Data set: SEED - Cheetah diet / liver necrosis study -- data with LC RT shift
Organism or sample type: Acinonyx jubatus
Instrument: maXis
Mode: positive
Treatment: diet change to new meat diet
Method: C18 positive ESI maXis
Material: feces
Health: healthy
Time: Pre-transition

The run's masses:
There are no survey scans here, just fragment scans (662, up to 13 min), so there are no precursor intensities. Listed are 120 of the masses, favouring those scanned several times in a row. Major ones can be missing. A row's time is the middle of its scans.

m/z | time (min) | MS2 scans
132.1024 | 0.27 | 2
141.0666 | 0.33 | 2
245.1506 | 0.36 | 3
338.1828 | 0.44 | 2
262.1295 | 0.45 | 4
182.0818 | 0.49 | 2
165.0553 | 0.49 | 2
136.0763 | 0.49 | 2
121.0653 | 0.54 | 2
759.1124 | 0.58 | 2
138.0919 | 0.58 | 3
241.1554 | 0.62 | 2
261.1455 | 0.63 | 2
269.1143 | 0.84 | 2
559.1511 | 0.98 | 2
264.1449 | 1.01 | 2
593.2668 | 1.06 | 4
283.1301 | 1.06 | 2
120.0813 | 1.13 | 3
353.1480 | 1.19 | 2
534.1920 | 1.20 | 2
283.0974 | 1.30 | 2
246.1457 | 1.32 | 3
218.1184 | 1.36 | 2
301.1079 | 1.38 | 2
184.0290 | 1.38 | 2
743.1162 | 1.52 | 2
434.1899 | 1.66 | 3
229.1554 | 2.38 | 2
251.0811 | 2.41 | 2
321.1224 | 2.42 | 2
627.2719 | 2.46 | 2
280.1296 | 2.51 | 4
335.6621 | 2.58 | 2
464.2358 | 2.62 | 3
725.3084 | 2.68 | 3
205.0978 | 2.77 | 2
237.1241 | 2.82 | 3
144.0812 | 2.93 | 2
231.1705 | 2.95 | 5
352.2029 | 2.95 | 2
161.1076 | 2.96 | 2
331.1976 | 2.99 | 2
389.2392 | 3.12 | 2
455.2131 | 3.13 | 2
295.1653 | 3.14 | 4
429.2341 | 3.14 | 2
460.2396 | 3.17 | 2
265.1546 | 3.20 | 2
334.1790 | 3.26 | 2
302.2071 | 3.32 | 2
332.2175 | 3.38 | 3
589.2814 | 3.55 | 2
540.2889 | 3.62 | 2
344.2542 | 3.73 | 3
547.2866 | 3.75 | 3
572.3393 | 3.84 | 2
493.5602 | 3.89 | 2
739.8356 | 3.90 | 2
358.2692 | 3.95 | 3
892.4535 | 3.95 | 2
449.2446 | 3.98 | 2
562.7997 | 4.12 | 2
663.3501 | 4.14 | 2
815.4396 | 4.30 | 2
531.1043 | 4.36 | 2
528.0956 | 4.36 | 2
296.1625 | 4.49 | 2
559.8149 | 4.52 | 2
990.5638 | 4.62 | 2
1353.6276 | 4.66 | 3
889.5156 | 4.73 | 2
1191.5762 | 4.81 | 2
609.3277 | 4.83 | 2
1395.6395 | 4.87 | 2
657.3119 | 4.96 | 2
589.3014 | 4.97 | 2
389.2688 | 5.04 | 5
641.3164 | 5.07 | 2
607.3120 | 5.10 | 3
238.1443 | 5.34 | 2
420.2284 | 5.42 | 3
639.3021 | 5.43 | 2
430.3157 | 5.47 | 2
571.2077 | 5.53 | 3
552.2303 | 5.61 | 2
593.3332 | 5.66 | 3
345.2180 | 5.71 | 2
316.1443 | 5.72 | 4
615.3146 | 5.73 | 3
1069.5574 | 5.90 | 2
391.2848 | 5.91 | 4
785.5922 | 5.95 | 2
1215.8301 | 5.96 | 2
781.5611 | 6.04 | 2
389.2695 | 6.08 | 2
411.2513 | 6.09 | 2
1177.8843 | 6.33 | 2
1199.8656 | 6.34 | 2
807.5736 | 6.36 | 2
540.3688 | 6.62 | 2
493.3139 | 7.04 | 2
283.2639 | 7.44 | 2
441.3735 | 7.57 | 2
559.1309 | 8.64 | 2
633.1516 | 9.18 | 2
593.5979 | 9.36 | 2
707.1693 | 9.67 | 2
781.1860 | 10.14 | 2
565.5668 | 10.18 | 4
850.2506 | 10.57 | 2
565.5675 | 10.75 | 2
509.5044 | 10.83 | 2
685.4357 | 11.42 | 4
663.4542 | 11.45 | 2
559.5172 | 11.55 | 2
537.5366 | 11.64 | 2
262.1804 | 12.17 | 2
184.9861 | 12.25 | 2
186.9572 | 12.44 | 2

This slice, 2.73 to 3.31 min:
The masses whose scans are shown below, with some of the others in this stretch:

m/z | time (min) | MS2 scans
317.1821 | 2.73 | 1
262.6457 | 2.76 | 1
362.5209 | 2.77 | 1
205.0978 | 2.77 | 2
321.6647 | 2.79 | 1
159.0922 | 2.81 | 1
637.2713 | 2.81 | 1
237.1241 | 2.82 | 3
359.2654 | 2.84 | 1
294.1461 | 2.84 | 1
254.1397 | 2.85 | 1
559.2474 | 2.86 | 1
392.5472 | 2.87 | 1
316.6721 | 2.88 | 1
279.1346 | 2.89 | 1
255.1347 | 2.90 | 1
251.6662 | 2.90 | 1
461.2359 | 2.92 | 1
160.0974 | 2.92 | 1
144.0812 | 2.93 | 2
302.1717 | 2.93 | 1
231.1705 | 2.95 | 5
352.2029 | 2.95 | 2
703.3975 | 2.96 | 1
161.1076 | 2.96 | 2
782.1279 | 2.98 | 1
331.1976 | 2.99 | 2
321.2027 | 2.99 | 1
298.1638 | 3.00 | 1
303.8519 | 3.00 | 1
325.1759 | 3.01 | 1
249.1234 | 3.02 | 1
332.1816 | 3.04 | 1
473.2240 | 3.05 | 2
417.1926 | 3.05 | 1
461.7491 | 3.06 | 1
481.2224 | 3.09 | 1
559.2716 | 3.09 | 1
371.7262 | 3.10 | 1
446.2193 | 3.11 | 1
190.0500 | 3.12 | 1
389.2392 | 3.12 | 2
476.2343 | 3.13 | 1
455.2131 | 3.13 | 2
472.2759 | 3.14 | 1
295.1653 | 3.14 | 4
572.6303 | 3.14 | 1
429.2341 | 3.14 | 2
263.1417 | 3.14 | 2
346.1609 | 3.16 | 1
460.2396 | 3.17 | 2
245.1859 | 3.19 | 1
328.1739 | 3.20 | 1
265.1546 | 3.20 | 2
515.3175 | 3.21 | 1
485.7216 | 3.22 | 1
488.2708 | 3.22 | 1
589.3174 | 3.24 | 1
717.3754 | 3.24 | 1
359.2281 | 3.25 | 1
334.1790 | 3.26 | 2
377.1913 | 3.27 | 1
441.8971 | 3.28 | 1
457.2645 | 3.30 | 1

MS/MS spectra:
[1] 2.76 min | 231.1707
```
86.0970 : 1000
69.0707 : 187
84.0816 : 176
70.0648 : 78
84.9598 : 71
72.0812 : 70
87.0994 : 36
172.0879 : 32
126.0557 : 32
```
[M+H]+ of C11H22N2O3; a weak lead is H-Ile-Val-OH, CCC(C)C(N)C(=O)NC(C(=O)O)C(C)C or something close to it.
Candidates for C11H22N2O3 [M+H]+, with the chance of each:
- H-Ile-Val-OH, CCC(C)C(N)C(=O)NC(C(=O)O)C(C)C: 40%
- Leucylvaline, CC(C)CC(N)C(=O)NC(C(=O)O)C(C)C: 6%
- something else: 54%
Peaks:
- 86.0970 C5H12N+
- 84.0816 C5H10N+
- 72.0812 C4H10N+
- 70.0648 C4H8N+
- 69.0707 C5H9+

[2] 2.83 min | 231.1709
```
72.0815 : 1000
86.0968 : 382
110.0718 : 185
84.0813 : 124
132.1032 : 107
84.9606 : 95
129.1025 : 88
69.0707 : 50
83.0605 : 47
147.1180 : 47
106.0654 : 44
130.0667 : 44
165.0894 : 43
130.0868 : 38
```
[M+H]+ of C11H22N2O3; a weak lead is ValylIsoleucine, CCC(C)C(NC(=O)C(N)C(C)C)C(=O)O or something close to it. Class: Carboxylic acids and derivatives. A better scan would help confirm this.
Peaks:
- 132.1032 C6H14NO2+ (C5H9NO lost)
- 129.1025 C6H13N2O+
- 106.0654 C7H8N+
- 86.0968 C5H12N+
- 84.0813 C5H10N+
- 83.0605 C4H7N2+
- 72.0815 C4H10N+
- 69.0707 C5H9+

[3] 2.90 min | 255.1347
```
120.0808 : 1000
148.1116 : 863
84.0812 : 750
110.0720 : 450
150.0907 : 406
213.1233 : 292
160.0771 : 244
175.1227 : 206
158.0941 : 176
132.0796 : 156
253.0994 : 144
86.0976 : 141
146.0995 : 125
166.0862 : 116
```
Composition C12H19N2O4+; not identified further. Another ion of the same compound would help confirm this.
Peaks:
- 213.1233 C10H17N2O3+ (C2H2O lost)
- 175.1227 C11H15N2+ (CH4O4 lost)
- 166.0862 C9H12NO2+ (C3H7NO2 lost)
- 160.0771 C10H10NO+
- 148.1116 C10H14N+
- 120.0808 C8H10N+
- 86.0976 C5H12N+
- 84.0812 C5H10N+

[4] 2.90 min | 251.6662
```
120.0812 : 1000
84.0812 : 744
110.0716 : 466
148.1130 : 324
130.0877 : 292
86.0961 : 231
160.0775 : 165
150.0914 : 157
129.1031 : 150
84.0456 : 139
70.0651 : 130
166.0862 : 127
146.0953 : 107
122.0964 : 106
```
No formula scored well. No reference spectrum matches.

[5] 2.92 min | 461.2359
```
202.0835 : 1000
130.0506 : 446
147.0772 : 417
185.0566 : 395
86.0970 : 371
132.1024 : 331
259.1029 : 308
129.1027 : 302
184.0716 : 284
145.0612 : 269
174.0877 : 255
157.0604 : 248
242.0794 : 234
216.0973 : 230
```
Fragments with one fitting formula: 145.0612 C5H9N2O3+, 130.0506 C5H8NO3+, 86.0970 C5H12N+. No formula scored well. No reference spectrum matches.

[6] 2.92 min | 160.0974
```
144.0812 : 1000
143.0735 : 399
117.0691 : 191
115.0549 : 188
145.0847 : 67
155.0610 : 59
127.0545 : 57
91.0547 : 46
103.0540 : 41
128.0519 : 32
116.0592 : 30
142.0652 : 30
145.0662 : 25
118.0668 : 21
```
Composition C7H14NO3+; not identified further. Some main peaks are unassigned, so the spectrum may be mixed.

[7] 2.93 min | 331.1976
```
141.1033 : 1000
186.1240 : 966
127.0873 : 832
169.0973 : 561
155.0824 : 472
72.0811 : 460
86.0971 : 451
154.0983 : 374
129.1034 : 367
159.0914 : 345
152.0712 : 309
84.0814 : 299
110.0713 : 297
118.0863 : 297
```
[M+H]+ of C14H26N4O5; a weak lead is Asn-Val-Val, CC(C)C(NC(=O)C(NC(=O)C(N)CC(N)=O)C(C)C)C(=O)O or something close to it.
Peaks:
- 186.1240 C8H16N3O2+
- 169.0973 C8H13N2O2+
- 159.0914 C10H11N2+
- 155.0824 C7H11N2O2+
- 154.0983 C7H12N3O+
- 152.0712 C8H10NO2+
- 141.1033 C7H13N2O+
- 129.1034 C6H13N2O+
- 127.0873 C6H11N2O+
- 118.0863 C5H12NO2+
- 110.0713 C5H8N3+
- 86.0971 C5H12N+
- 84.0814 C5H10N+
- 72.0811 C4H10N+

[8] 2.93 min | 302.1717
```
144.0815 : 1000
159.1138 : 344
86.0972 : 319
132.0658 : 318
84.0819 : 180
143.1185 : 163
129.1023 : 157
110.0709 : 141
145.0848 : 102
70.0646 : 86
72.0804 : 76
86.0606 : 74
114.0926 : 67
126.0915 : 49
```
Ion C13H24N3O5+, likely [M+H]+ of C13H23N3O5; structure open.
Candidates for C13H23N3O5 [M+H]+, with the chance of each:
- CC(C)CC(NC(=O)CN)C(=O)N1CC(O)CC1C(=O)O: 9%
- CCC(C)C(NC(=O)CN)C(=O)N1CC(O)CC1C(=O)O (in silico): 4%
- something else: 87%
Peaks:
- 159.1138 C7H15N2O2+
- 144.0815 C10H10N+
- 143.1185 C7H15N2O+
- 132.0658 C5H10NO3+
- 129.1023 C6H13N2O+
- 126.0915 C7H12NO+
- 114.0926 C6H12NO+
- 110.0709 C5H8N3+
- 86.0972 C5H12N+
- 86.0606 C4H8NO+
- 84.0819 C5H10N+
- 72.0804 C4H10N+
- 70.0646 C4H8N+

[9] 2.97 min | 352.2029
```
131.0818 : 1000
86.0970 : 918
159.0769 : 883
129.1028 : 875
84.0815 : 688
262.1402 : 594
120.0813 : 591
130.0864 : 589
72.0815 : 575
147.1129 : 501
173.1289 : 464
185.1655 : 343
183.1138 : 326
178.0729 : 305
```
Fragments with one fitting formula: 159.0769 C6H11N2O3+, 147.1129 C6H15N2O2+, 131.0818 C5H11N2O2+, 120.0813 C8H10N+, 86.0970 C5H12N+, 84.0815 C5H10N+, 72.0815 C4H10N+. No formula scored well. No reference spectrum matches.

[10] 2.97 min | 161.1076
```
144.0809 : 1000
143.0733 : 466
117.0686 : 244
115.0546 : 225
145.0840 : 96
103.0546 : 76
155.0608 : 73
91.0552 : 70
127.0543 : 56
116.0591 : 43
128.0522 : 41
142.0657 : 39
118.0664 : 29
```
[M+H]+ of C10H12N2, probably Tryptamine, NCCc1c[nH]c2ccccc12.
Candidates for C10H12N2 [M+H]+, with the chance of each:
- Tryptamine, NCCc1c[nH]c2ccccc12: 83%
- something else: 17%
Peaks:
- 144.0809 C10H10N+ (NH3 lost)
- 143.0733 C10H9N+•
- 115.0546 C9H7+ (CH6N2 lost)
- 103.0546 C8H7+ (C2H6N2 lost)
- 91.0552 C7H7+ (C3H6N2 lost)

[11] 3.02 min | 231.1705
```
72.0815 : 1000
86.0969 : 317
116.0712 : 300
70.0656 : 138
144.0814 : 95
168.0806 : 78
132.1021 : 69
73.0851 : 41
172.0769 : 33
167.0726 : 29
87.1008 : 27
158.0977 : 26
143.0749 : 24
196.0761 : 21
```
Ion C11H23N2O3+, likely [M+H]+ of C11H22N2O3; structure open. Class: Carboxylic acids and derivatives.
Peaks:
- 132.1021 C6H14NO2+ (C5H9NO lost)
- 116.0712 C5H10NO2+
- 86.0969 C5H12N+
- 72.0815 C4H10N+
- 70.0656 C4H8N+

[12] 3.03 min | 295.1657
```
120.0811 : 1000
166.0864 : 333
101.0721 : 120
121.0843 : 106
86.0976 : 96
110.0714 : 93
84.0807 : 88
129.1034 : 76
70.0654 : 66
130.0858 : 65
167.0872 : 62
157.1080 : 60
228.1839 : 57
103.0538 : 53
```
[M+H]+ of C15H22N2O4; a weak lead is H-Leu-Tyr-OH, CC(C)CC(N)C(=O)NC(Cc1ccc(O)cc1)C(=O)O or something close to it.
Candidates for C15H22N2O4 [M+H]+, with the chance of each:
- H-Leu-Tyr-OH, CC(C)CC(N)C(=O)NC(Cc1ccc(O)cc1)C(=O)O: 8%
- 2-(6-aminohexanoylamino)-3-(4-hydroxyphenyl)propanoic acid, NCCCCCC(=O)NC(Cc1ccc(O)cc1)C(=O)O: 3%
- something else: 89%
Peaks:
- 166.0864 C9H12NO2+
- 130.0858 C6H12NO2+
- 129.1034 C6H13N2O+
- 120.0811 C8H10N+
- 103.0538 C8H7+
- 101.0721 C4H9N2O+
- 86.0976 C5H12N+
- 84.0807 C5H10N+
- 70.0654 C4H8N+

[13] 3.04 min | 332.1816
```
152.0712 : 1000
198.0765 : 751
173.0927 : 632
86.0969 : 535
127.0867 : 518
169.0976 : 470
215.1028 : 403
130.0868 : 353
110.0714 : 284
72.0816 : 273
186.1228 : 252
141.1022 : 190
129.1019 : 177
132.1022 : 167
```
Ion C14H26N3O6+, likely [M+H]+ of C14H25N3O6; structure open.
Peaks:
- 215.1028 C9H15N2O4+
- 198.0765 C9H12NO4+
- 173.0927 C7H13N2O3+
- 169.0976 C8H13N2O2+
- 152.0712 C8H10NO2+
- 141.1022 C7H13N2O+
- 132.1022 C6H14NO2+
- 130.0868 C6H12NO2+
- 129.1019 C6H13N2O+
- 127.0867 C6H11N2O+
- 110.0714 C5H8N3+
- 86.0969 C5H12N+
- 72.0816 C4H10N+

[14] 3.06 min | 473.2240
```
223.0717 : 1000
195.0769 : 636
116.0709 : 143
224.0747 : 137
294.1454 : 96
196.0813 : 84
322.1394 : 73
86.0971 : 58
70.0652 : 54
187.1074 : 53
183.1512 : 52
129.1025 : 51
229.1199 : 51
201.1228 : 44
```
Fragments with one fitting formula: 116.0709 C5H10NO2+, 86.0971 C5H12N+, 70.0652 C4H8N+. No formula scored well. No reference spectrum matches.

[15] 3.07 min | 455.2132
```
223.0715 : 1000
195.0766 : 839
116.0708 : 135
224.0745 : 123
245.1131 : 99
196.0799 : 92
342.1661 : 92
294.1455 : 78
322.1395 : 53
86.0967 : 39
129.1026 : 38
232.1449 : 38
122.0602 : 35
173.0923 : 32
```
Best ion formula, uncertain: C20H31N4O8+. The call may need more than this one scan.
Peaks:
- 342.1661 C15H24N3O6+
- 322.1395 C15H20N3O5+
- 294.1455 C14H20N3O4+
- 245.1131 C10H17N2O5+
- 223.0715 C10H11N2O4+
- 195.0766 C9H11N2O3+
- 116.0708 C5H10NO2+

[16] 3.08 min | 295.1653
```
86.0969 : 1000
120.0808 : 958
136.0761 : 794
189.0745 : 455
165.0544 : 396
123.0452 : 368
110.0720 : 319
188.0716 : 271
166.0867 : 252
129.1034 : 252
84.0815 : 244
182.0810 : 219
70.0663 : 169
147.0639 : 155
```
[M+H]+ of C15H22N2O4; probably H-Tyr-Leu-OH, CC(C)CC(NC(=O)C(N)Cc1ccc(O)cc1)C(=O)O or a near isomer. A better scan would help confirm this.
Peaks:
- 182.0810 C9H12NO3+
- 166.0867 C9H12NO2+
- 165.0544 C9H9O3+
- 136.0761 C8H10NO+
- 129.1034 C6H13N2O+
- 123.0452 C7H7O2+
- 120.0808 C8H10N+
- 86.0969 C5H12N+
- 84.0815 C5H10N+
- 70.0663 C4H8N+

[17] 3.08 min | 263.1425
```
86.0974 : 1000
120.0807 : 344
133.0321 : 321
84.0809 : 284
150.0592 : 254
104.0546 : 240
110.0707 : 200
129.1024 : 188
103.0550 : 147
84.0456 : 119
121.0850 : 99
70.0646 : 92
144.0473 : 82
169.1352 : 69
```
[M+H]+ of C11H22N2O3S; a weak lead is Leu-met, CSCCC(NC(=O)C(N)CC(C)C)C(=O)O or something close to it.
Candidates for C11H22N2O3S [M+H]+, with the chance of each:
- Leu-met, CSCCC(NC(=O)C(N)CC(C)C)C(=O)O: 17%
- H-Ile-Met-OH, CCC(C)C(N)C(=O)NC(CCSC)C(=O)O: 10%
- something else: 73%
Peaks:
- 169.1352 C9H17N2O+ (C2H6O2S lost)
- 150.0592 C5H12NO2S+
- 144.0473 C6H10NOS+
- 133.0321 C5H9O2S+
- 129.1024 C6H13N2O+
- 120.0807 C8H10N+
- 103.0550 C8H7+
- 86.0974 C5H12N+
- 84.0809 C5H10N+
- 84.0456 C4H6NO+
- 70.0646 C4H8N+

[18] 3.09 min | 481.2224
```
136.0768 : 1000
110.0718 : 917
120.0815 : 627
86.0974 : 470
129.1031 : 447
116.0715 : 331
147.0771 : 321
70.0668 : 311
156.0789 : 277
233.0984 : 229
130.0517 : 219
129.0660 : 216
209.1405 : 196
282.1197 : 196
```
Fragments with one fitting formula: 136.0768 C8H10NO+, 129.1031 C6H13N2O+, 129.0660 C5H9N2O2+, 120.0815 C8H10N+, 116.0715 C5H10NO2+, 86.0974 C5H12N+. No formula scored well. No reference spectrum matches.

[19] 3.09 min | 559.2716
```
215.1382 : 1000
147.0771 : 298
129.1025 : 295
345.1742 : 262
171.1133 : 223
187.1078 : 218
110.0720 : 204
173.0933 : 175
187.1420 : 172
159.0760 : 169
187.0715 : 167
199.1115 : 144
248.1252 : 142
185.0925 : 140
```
Ion C23H39N6O10+, likely [M+H]+ of C23H38N6O10; structure open. A better scan would help confirm this.
Peaks:
- 345.1742 C9H25N6O8+
- 248.1252 C9H18N3O5+
- 199.1115 C14H15O+
- 187.1078 C8H15N2O3+
- 187.0715 C7H11N2O4+
- 185.0925 C8H13N2O3+
- 173.0933 C7H13N2O3+
- 171.1133 C8H15N2O2+
- 159.0760 C6H11N2O3+
- 147.0771 C5H11N2O3+
- 129.1025 C6H13N2O+
- 110.0720 C5H8N3+

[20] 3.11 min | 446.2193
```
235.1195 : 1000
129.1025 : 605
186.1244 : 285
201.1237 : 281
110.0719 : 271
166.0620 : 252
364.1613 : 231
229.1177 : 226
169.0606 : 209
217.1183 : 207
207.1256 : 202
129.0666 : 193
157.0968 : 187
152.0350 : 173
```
No formula scored well. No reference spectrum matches.

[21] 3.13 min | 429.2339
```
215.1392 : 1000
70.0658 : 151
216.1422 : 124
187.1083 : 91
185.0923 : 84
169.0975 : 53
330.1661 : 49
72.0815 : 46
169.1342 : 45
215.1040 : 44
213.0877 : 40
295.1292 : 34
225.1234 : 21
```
Ion C19H33N4O7+, likely [M+H]+ of C19H32N4O7; structure open. Class: Polypeptides.
Candidates for C19H32N4O7 [M+H]+, with the chance of each:
- CC(C)C(N)C(=O)NC(CC(=O)O)C(=O)N1CCCC1C(=O)NC(C(=O)O)C(C)C (in silico): 22%
- something else: 78%
Peaks:
- 330.1661 C14H24N3O6+ (C5H9NO lost)
- 215.1392 C10H19N2O3+
- 215.1040 C9H15N2O4+
- 213.0877 C9H13N2O4+
- 187.1083 C8H15N2O3+
- 185.0923 C8H13N2O3+
- 169.1342 C9H17N2O+
- 169.0975 C8H13N2O2+
- 72.0815 C4H10N+
- 70.0658 C4H8N+

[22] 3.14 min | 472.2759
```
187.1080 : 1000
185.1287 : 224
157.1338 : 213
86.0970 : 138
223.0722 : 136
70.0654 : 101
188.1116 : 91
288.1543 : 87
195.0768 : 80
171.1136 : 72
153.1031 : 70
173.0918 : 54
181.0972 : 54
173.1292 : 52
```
Ion C21H38N5O7+, likely [M+H]+ of C21H37N5O7; structure open.
Candidates for C21H37N5O7 [M+H]+, with the chance of each:
- CC(C)CC(N)C(=O)NC(C)C(=O)NC(C(=O)N1CCCC1C(=O)NC(C)C(=O)O)C(C)O (in silico): 8%
- CCC(C)C(N)C(=O)NC(C)C(=O)NC(C(=O)N1CCCC1C(=O)NC(C)C(=O)O)C(C)O (in silico): 3%
- something else: 89%
Peaks:
- 288.1543 C7H22N5O7+
- 223.0722 C10H11N2O4+
- 195.0768 C9H11N2O3+
- 187.1080 C8H15N2O3+
- 185.1287 C9H17N2O2+
- 181.0972 C9H13N2O2+
- 173.1292 C8H17N2O2+
- 173.0918 C7H13N2O3+
- 171.1136 C8H15N2O2+
- 157.1338 C8H17N2O+
- 153.1031 C8H13N2O+
- 86.0970 C5H12N+
- 70.0654 C4H8N+

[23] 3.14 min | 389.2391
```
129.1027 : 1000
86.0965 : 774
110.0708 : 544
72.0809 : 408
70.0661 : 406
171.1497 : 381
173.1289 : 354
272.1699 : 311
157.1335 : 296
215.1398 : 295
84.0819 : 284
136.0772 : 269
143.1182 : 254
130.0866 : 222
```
Ion C17H33N4O6+, likely [M+H]+ of C17H32N4O6; structure open. Class: Polypeptides. A better scan would help confirm this.
Peaks:
- 215.1398 C10H19N2O3+
- 173.1289 C8H17N2O2+
- 171.1497 C9H19N2O+
- 157.1335 C8H17N2O+
- 143.1182 C7H15N2O+
- 130.0866 C6H12NO2+
- 129.1027 C6H13N2O+
- 110.0708 C5H8N3+
- 86.0965 C5H12N+
- 84.0819 C5H10N+
- 72.0809 C4H10N+
- 70.0661 C4H8N+

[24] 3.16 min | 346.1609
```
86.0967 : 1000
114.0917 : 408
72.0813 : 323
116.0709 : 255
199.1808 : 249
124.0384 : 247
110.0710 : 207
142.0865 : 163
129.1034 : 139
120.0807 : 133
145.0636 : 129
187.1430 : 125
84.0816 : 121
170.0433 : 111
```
Ion C14H24N3O7+, likely [M+H]+ of C14H23N3O7; structure open.
Candidates for C14H23N3O7 [M+H]+, with the chance of each:
- CC(=O)NC(C(=O)NC(CC(=O)O)C(=O)NC(C)C(=O)O)C(C)C (in silico): 16%
- CC(=O)NC(C(=O)NC(C)C(=O)NC(CC(=O)O)C(=O)O)C(C)C: 5%
- something else: 79%
Peaks:
- 199.1808 C11H23N2O+
- 145.0636 C8H7N3+•
- 142.0865 C7H12NO2+
- 129.1034 C6H13N2O+
- 120.0807 C8H10N+
- 116.0709 C5H10NO2+
- 114.0917 C6H12NO+
- 110.0710 C5H8N3+
- 86.0967 C5H12N+
- 84.0816 C5H10N+
- 72.0813 C4H10N+

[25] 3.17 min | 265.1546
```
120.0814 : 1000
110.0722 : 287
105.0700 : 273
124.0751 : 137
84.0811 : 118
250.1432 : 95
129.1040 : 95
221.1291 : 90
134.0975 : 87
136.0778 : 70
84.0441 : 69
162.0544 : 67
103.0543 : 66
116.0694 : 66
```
Ion C14H21N2O3+, likely [M+H]+ of C14H20N2O3; structure open. Class: Carboxylic acids and derivatives.
Peaks:
- 221.1291 C12H17N2O2+ (C2H4O lost)
- 162.0544 C9H8NO2+
- 134.0975 C9H12N+
- 124.0751 C7H10NO+
- 120.0814 C8H10N+
- 105.0700 C8H9+
- 103.0543 C8H7+
- 84.0811 C5H10N+
- 84.0441 C4H6NO+

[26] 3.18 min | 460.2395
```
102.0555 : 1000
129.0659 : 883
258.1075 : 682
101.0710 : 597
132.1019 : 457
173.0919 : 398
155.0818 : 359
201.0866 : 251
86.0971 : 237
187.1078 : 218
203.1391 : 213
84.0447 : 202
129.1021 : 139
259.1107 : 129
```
Ion C19H34N5O8+, likely [M+H]+ of C19H33N5O8; structure open.
Peaks:
- 203.1391 C9H19N2O3+
- 201.0866 C8H13N2O4+
- 187.1078 C8H15N2O3+
- 173.0919 C7H13N2O3+
- 155.0818 C7H11N2O2+
- 132.1019 C6H14NO2+
- 129.1021 C6H13N2O+
- 129.0659 C5H9N2O2+
- 102.0555 C4H8NO2+
- 101.0710 C4H9N2O+
- 86.0971 C5H12N+
- 84.0447 C4H6NO+

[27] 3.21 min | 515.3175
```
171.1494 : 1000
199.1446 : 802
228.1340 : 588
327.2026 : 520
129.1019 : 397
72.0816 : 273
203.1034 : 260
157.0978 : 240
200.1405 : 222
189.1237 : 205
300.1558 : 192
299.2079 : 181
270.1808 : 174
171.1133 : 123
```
Ion C23H43N6O7+, likely [M+H]+ of C23H42N6O7; structure open.
Candidates for C23H42N6O7 [M+H]+, with the chance of each:
- CC(NC(=O)C(NC(=O)CNC(=O)C(C)NC(=O)C(NC(=O)C(N)C(C)C)C(C)C)C(C)C)C(=O)O (in silico): 17%
- something else: 83%
Peaks:
- 327.2026 C15H27N4O4+
- 300.1558 C13H22N3O5+
- 299.2079 C14H27N4O3+
- 228.1340 C10H18N3O3+
- 200.1405 C9H18N3O2+
- 199.1446 C10H19N2O2+
- 189.1237 C8H17N2O3+
- 171.1494 C9H19N2O+
- 171.1133 C8H15N2O2+
- 157.0978 C7H13N2O2+
- 129.1019 C6H13N2O+
- 72.0816 C4H10N+

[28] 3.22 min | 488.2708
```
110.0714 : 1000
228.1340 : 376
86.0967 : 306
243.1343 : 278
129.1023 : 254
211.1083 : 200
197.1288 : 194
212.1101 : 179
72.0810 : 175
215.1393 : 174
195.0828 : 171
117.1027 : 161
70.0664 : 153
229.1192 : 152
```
Fragments with one fitting formula: 117.1027 C5H13N2O+, 86.0967 C5H12N+, 72.0810 C4H10N+, 70.0664 C4H8N+. No formula scored well. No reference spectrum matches.

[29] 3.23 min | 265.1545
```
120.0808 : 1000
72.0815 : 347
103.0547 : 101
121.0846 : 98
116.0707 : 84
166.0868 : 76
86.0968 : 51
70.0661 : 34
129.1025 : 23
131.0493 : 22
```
Ion C14H21N2O3+, likely [M+H]+ of C14H20N2O3; structure open. Class: Carboxylic acids and derivatives.
Candidates for C14H20N2O3 [M+H]+, with the chance of each:
- Valylphenylalanine, CC(C)C(N)C(=O)NC(Cc1ccccc1)C(=O)O: 10%
- something else: 90%
Peaks:
- 166.0868 C9H12NO2+ (C5H9NO lost)
- 120.0808 C8H10N+
- 116.0707 C5H10NO2+
- 103.0547 C8H7+
- 86.0968 C5H12N+
- 72.0815 C4H10N+

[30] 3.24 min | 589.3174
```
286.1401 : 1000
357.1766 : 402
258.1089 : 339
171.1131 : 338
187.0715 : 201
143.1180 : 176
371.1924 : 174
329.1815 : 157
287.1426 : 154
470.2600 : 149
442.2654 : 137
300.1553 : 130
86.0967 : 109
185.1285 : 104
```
Ion C25H45N6O10+, likely [M+H]+ of C25H44N6O10; structure open.
Peaks:
- 300.1553 C13H22N3O5+
- 286.1401 C12H20N3O5+
- 258.1089 C10H16N3O5+
- 187.0715 C7H11N2O4+
- 185.1285 C9H17N2O2+
- 171.1131 C8H15N2O2+
- 143.1180 C7H15N2O+
- 86.0967 C5H12N+

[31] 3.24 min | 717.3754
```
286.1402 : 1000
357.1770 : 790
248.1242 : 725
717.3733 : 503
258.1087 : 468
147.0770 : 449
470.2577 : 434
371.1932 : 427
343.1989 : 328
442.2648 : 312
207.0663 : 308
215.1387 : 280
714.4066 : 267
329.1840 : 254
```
No formula scored well. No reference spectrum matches.

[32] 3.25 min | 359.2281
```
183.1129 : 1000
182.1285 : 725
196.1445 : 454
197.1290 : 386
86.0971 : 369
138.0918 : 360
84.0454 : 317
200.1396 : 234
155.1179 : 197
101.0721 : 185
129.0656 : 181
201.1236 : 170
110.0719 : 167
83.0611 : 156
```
[M+H]+ of C16H30N4O5; a weak lead is Gln-Val-Leu, CC(C)CC(NC(=O)C(NC(=O)C(N)CCC(N)=O)C(C)C)C(=O)O or something close to it.
Candidates for C16H30N4O5 [M+H]+, with the chance of each:
- Gln-Val-Leu, CC(C)CC(NC(=O)C(NC(=O)C(N)CCC(N)=O)C(C)C)C(=O)O: 37%
- Gln-Val-Ile, CCC(C)C(NC(=O)C(NC(=O)C(N)CCC(N)=O)C(C)C)C(=O)O: 11%
- something else: 52%
Peaks:
- 201.1236 C9H17N2O3+
- 200.1396 C9H18N3O2+
- 197.1290 C10H17N2O2+
- 196.1445 C10H18N3O+
- 183.1129 C9H15N2O2+
- 182.1285 C9H16N3O+
- 155.1179 C8H15N2O+
- 138.0918 C8H12NO+
- 129.0656 C5H9N2O2+
- 110.0719 C5H8N3+
- 101.0721 C4H9N2O+
- 86.0971 C5H12N+
- 84.0454 C4H6NO+
- 83.0611 C4H7N2+

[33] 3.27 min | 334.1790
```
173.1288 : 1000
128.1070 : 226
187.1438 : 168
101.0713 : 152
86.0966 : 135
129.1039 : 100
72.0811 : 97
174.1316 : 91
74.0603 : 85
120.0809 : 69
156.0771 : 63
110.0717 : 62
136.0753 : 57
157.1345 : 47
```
Ion C14H28N3O4S+, likely [M+H]+ of C14H27N3O4S; structure open. A better scan would help confirm this.
Candidates for C14H27N3O4S [M+H]+, with the chance of each:
- Ala-Ile-Met, CCC(C)C(NC(=O)C(C)N)C(=O)NC(CCSC)C(=O)O: 29%
- Ala-Leu-Met, CSCCC(NC(=O)C(CC(C)C)NC(=O)C(C)N)C(=O)O: 7%
- something else: 64%
Peaks:
- 187.1438 C9H19N2O2+
- 173.1288 C8H17N2O2+
- 157.1345 C8H17N2O+
- 156.0771 C6H10N3O2+
- 136.0753 C8H10NO+
- 128.1070 C7H14NO+
- 120.0809 C8H10N+
- 110.0717 C5H8N3+
- 101.0713 C4H9N2O+
- 86.0966 C5H12N+
- 74.0603 C3H8NO+
- 72.0811 C4H10N+

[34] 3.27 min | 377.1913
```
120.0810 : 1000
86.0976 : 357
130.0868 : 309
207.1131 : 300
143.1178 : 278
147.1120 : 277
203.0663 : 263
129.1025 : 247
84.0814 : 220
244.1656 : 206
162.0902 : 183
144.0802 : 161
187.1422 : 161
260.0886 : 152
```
Best ion formula, uncertain: C16H29N2O8+. The call may need more than this one scan.
Peaks:
- 260.0886 C11H16O7+•
- 207.1131 C11H15N2O2+
- 203.0663 C7H11N2O5+
- 144.0802 C10H10N+
- 143.1178 C7H15N2O+
- 130.0868 C6H12NO2+
- 129.1025 C6H13N2O+
- 120.0810 C8H10N+
- 86.0976 C5H12N+
- 84.0814 C5H10N+

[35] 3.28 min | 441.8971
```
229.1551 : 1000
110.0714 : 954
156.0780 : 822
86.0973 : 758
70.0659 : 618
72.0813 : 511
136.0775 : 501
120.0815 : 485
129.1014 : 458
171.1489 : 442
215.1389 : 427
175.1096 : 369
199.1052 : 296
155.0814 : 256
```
Fragments with one fitting formula: 120.0815 C8H10N+, 86.0973 C5H12N+, 72.0813 C4H10N+, 70.0659 C4H8N+. No formula scored well. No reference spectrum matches.

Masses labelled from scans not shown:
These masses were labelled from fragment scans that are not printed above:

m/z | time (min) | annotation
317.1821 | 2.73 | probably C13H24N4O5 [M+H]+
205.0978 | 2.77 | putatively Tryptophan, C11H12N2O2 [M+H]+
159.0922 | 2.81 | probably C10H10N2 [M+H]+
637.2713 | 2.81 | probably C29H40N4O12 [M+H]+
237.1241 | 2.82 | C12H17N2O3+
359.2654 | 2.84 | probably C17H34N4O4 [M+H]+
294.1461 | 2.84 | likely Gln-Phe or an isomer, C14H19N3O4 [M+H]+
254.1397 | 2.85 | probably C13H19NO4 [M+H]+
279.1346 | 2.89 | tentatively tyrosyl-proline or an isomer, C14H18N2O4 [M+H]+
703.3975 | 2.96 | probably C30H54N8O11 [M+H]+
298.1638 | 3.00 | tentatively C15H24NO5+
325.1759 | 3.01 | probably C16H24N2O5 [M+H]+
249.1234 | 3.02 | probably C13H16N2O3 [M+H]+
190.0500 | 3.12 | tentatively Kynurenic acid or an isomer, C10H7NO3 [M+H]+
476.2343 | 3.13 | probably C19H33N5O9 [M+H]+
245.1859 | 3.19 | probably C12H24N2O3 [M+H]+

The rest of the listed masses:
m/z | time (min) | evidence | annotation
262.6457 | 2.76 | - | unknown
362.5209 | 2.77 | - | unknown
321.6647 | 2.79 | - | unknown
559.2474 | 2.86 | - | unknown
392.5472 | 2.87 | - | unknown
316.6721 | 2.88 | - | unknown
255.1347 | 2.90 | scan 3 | probably C12H19N2O4+
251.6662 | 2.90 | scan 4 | unknown
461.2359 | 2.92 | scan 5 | unknown
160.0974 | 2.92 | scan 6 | probably C7H14NO3+ (the spectrum may be mixed)
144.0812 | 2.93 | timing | probably [M+H-NH3]+ of the molecule that gives 161.1076 (likely Tryptamine)
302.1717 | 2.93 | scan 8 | probably C13H23N3O5 [M+H]+
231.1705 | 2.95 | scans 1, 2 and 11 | tentatively H-Ile-Val-OH or an isomer, C11H22N2O3 [M+H]+
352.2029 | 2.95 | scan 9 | unknown
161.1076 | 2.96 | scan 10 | likely Tryptamine, C10H12N2 [M+H]+
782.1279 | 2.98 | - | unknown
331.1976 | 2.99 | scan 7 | tentatively Asn-Val-Val or an isomer, C14H26N4O5 [M+H]+
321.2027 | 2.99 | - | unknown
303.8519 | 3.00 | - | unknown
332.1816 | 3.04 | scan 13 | probably C14H25N3O6 [M+H]+
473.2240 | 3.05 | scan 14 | unknown
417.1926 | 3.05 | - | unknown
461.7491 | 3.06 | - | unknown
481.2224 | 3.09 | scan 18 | unknown
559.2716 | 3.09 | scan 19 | probably C23H38N6O10 [M+H]+
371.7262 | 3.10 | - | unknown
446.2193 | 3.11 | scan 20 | unknown
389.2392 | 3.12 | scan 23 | probably C17H32N4O6 [M+H]+
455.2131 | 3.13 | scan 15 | tentatively C20H31N4O8+
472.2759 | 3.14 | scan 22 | probably C21H37N5O7 [M+H]+
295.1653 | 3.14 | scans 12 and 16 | likely H-Tyr-Leu-OH or an isomer, C15H22N2O4 [M+H]+
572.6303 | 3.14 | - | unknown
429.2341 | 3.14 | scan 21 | probably C19H32N4O7 [M+H]+
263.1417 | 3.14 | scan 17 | tentatively Leu-met or an isomer, C11H22N2O3S [M+H]+
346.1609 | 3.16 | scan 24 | probably C14H23N3O7 [M+H]+
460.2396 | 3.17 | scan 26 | probably C19H33N5O8 [M+H]+
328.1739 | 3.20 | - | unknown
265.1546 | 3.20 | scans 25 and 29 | probably C14H20N2O3 [M+H]+
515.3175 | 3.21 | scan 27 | probably C23H42N6O7 [M+H]+
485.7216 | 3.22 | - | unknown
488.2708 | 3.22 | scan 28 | unknown
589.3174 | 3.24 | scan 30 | probably C25H44N6O10 [M+H]+
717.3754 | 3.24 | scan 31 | unknown
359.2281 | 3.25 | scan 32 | tentatively Gln-Val-Leu or an isomer, C16H30N4O5 [M+H]+
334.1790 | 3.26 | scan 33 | probably C14H27N3O4S [M+H]+
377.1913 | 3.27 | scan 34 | tentatively C16H29N2O8+
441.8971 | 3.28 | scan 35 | unknown
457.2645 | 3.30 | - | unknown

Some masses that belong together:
- At 2.96 min, 2 masses probably come from one molecule, likely Tryptamine (C10H12N2): 161.1076 [M+H]+ and 144.0812 [M+H-NH3]+.